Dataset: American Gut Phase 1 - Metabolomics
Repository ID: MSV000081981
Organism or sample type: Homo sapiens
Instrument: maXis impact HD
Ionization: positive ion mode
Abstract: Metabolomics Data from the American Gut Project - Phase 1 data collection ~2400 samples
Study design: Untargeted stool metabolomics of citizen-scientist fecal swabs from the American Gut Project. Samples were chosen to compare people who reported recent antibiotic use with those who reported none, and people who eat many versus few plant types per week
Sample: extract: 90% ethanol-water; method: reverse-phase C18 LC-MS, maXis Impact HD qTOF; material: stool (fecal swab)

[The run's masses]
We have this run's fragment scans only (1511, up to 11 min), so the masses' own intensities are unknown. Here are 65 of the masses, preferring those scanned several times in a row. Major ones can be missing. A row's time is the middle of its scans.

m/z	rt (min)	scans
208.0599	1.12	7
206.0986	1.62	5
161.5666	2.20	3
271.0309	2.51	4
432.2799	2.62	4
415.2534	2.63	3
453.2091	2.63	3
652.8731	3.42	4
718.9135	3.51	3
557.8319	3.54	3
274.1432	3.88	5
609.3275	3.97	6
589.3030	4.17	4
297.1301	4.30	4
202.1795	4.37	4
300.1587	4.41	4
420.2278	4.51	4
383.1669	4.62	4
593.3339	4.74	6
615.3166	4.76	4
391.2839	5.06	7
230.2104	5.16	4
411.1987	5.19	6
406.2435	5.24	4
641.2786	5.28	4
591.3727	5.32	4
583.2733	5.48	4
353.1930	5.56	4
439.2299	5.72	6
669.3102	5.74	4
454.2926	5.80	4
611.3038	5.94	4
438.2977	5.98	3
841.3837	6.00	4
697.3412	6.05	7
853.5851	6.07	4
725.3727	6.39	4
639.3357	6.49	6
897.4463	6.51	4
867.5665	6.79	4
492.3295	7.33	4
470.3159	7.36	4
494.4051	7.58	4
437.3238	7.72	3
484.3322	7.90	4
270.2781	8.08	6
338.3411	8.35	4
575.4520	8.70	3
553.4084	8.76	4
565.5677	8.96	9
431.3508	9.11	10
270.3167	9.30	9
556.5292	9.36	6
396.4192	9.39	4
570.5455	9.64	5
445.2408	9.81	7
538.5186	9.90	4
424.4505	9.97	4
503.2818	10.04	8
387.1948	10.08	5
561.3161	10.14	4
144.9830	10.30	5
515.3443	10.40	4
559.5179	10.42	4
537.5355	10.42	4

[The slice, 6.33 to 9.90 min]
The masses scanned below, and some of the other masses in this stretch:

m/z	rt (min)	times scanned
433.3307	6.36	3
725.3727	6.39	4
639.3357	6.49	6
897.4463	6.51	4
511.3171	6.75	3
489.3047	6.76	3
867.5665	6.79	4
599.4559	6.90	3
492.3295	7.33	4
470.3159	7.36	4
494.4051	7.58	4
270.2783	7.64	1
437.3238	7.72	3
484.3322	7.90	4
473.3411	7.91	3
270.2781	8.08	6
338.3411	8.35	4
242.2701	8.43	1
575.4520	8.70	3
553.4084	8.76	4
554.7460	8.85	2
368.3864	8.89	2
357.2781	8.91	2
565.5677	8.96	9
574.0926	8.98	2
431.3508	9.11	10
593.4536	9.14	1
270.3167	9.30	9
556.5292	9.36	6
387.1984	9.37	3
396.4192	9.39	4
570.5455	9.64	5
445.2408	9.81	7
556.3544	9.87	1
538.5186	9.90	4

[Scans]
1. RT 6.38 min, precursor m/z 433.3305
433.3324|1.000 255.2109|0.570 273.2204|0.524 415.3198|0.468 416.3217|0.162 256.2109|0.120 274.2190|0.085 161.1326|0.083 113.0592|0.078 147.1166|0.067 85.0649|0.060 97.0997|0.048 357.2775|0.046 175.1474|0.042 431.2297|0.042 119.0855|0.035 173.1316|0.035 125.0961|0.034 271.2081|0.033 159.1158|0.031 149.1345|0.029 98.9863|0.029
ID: Composition C27H45O4+; not identified further. Confidence 1.00.
Peaks:
  433.3324 = C27H45O4+ precursor
  415.3198 = C27H43O3+ (H2O lost)
  357.2775 = C24H37O2+ (C3H8O2 lost)
  273.2204 = C19H29O+
  255.2109 = C19H27+
  175.1474 = C13H19+
  173.1316 = C13H17+
  161.1326 = C12H17+
  159.1158 = C12H15+
  147.1166 = C11H15+
  125.0961 = C8H13O+
  119.0855 = C9H11+
  113.0592 = C6H9O2+
  97.0997 = C7H13+
  85.0649 = C5H9O+

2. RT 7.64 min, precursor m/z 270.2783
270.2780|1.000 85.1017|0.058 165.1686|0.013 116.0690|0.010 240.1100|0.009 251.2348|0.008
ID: Composition C17H36NO+; not identified further. Confidence 0.96.
Peaks:
  270.2780 = C17H36NO+ precursor
  85.1017 = C6H13+

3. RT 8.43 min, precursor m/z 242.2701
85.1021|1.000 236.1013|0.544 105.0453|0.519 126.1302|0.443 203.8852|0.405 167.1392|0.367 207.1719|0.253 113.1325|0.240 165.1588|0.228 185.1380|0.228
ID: No confident match or formula.

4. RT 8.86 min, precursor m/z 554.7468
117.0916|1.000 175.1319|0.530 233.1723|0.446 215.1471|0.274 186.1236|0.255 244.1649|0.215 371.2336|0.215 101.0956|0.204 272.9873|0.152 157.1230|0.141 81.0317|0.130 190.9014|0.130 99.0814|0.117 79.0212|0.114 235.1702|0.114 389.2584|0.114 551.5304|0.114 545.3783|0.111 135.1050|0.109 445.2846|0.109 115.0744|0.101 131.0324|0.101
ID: Small ions: 157.1230 C9H17O2+, 117.0916 C6H13O2+, 99.0814 C6H11O+.

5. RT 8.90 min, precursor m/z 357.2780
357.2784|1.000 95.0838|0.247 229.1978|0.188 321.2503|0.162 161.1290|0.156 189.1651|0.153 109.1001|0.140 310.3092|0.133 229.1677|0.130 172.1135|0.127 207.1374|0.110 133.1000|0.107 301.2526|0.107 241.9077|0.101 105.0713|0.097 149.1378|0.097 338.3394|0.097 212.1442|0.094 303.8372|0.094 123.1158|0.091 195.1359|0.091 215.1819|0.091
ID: Ion formula probably C24H37O2+.

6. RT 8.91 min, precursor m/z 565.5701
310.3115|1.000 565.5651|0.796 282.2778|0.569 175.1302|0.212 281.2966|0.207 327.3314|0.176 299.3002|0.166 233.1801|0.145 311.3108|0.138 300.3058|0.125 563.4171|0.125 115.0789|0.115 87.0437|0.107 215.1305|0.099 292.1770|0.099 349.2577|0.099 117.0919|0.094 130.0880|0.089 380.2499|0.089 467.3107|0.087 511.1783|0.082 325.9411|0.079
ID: Ion formula probably C36H73N2O2+. This scan alone may not settle the call. Confidence 0.84.
Candidates for C36H72N2O2 [M+H]+, with the chance of each:
  N-[2-(hexadecanoylamino)ethyl]octadecanamide, CCCCCCCCCCCCCCCCCC(=O)NCCNC(=O)CCCCCCCCCCCCCCC 0.22
  N-[4-(hexadecanoylamino)butyl]hexadecanamide, CCCCCCCCCCCCCCCC(=O)NCCCCNC(=O)CCCCCCCCCCCCCCC 0.13
  something else 0.65
Peaks:
  565.5651 = C36H73N2O2+ precursor
  310.3115 = C20H40NO+
  282.2778 = C18H36NO+
  117.0919 = C6H13O2+
  87.0437 = C4H7O2+

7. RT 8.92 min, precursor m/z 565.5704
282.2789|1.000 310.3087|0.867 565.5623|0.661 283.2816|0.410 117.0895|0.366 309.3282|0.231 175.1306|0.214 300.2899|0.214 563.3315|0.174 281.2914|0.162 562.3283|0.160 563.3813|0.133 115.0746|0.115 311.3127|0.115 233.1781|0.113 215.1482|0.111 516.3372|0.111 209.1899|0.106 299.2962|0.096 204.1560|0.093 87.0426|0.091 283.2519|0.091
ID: Likely N-[2-(hexadecanoylamino)ethyl]octadecanamide, CCCCCCCCCCCCCCCCCC(=O)NCCNC(=O)CCCCCCCCCCCCCCC or a close isomer (C36H72N2O2, [M+H]+). Confidence 0.73. Likely class: Fatty Acyls. This scan alone may not settle the call.
Peaks:
  565.5623 = C36H73N2O2+ precursor
  310.3087 = C20H40NO+
  300.2899 = C18H38NO2+
  282.2789 = C18H36NO+
  209.1899 = C14H25O+
  117.0895 = C6H13O2+
  115.0746 = C6H11O2+
  87.0426 = C4H7O2+

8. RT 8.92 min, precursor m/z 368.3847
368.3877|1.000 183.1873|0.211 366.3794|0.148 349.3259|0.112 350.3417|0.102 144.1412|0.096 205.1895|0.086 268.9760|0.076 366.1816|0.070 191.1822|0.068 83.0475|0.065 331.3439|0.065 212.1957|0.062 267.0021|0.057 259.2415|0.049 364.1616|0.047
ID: Ion formula probably C24H50NO+. This scan alone may not settle the call.

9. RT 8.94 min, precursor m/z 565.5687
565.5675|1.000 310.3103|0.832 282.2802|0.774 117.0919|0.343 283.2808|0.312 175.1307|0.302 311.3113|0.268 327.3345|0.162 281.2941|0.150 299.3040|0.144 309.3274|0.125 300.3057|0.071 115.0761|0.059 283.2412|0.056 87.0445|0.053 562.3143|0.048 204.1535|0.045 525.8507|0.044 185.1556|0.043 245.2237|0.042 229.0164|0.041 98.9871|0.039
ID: Ion formula probably C36H73N2O2+. This scan alone may not settle the call. Confidence 0.84.
Candidates for C36H72N2O2 [M+H]+, with the chance of each:
  N-[2-(hexadecanoylamino)ethyl]octadecanamide, CCCCCCCCCCCCCCCCCC(=O)NCCNC(=O)CCCCCCCCCCCCCCC 0.22
  N-[4-(hexadecanoylamino)butyl]hexadecanamide, CCCCCCCCCCCCCCCC(=O)NCCCCNC(=O)CCCCCCCCCCCCCCC 0.13
  something else 0.65
Peaks:
  565.5675 = C36H73N2O2+ precursor
  327.3345 = C20H43N2O+
  310.3103 = C20H40NO+
  309.3274 = C20H41N2+
  299.3040 = C18H39N2O+
  283.2412 = C21H31+
  282.2802 = C18H36NO+
  281.2941 = C18H37N2+
  245.2237 = C18H29+
  117.0919 = C6H13O2+
  115.0761 = C6H11O2+
  87.0445 = C4H7O2+

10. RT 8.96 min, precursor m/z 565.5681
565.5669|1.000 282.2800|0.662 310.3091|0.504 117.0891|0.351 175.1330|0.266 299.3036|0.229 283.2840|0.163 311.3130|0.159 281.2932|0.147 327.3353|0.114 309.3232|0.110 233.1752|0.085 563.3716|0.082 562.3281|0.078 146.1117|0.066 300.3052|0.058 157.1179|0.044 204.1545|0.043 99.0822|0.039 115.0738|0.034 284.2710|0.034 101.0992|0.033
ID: Likely N-[2-(hexadecanoylamino)ethyl]octadecanamide, CCCCCCCCCCCCCCCCCC(=O)NCCNC(=O)CCCCCCCCCCCCCCC or a close isomer (C36H72N2O2, [M+H]+). Confidence 0.76. Likely class: Fatty Acyls.
Peaks:
  565.5669 = C36H73N2O2+ precursor
  327.3353 = C20H43N2O+
  310.3091 = C20H40NO+
  309.3232 = C20H41N2+
  299.3036 = C18H39N2O+
  282.2800 = C18H36NO+
  281.2932 = C18H37N2+
  115.0738 = C6H11O2+

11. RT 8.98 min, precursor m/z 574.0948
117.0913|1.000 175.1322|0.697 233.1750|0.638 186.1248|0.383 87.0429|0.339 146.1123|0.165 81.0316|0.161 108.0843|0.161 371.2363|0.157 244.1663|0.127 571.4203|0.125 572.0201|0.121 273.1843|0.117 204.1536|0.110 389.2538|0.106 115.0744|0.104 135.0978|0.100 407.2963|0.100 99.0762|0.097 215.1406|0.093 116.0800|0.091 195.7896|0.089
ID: Small ions: 117.0913 C6H13O2+, 87.0429 C4H7O2+.

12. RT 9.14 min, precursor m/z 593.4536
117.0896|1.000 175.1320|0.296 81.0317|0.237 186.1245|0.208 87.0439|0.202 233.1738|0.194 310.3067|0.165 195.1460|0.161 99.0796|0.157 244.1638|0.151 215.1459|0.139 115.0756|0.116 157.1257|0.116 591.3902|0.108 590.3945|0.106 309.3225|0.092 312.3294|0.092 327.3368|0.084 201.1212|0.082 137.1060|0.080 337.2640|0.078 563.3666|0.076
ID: Composition C34H66KO5+; not identified further. This ion alone may not settle the call. Confidence 0.93.
Peaks:
  233.1738 = C12H25O4+
  175.1320 = C9H19O3+
  117.0896 = C6H13O2+
  115.0756 = C6H11O2+
  99.0796 = C6H11O+
  87.0439 = C4H7O2+

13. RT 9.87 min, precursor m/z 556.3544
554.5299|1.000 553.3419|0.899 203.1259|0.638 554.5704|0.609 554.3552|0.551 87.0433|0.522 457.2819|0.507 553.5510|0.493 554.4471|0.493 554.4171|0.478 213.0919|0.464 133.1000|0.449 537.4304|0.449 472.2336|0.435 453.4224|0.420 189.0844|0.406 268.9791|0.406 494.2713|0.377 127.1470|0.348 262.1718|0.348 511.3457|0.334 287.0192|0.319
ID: Small ions: 127.1470 C9H19+, 87.0433 C4H7O2+.

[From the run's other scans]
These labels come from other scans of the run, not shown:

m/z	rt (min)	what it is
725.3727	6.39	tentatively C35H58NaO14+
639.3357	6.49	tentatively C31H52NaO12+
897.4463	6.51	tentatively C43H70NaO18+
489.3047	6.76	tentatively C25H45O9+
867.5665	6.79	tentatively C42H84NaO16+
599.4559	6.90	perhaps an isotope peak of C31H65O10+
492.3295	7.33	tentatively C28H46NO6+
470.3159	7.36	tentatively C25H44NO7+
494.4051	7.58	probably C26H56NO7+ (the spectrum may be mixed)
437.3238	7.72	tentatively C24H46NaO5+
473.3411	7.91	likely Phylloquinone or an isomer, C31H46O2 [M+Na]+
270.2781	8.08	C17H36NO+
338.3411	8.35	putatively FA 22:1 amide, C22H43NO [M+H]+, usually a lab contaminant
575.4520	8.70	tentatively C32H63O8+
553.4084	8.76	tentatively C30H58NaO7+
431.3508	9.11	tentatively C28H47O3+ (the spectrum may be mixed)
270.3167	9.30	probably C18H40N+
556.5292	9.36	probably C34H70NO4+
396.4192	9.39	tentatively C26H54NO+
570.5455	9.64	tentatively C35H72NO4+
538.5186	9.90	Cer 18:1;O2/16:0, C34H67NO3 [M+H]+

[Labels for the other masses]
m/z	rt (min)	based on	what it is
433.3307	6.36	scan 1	C27H45O4+
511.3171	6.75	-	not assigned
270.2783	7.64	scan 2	C17H36NO+
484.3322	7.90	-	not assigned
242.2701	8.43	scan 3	not assigned
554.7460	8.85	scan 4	not assigned
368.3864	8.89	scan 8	tentatively C24H50NO+
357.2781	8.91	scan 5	tentatively C24H37O2+
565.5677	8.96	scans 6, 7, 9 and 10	likely N-[2-(hexadecanoylamino)ethyl]octadecanamide or an isomer, C36H72N2O2 [M+H]+, usually a lab contaminant
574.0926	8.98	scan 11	not assigned
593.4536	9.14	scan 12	probably C34H66KO5+
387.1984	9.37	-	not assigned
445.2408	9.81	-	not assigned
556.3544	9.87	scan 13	not assigned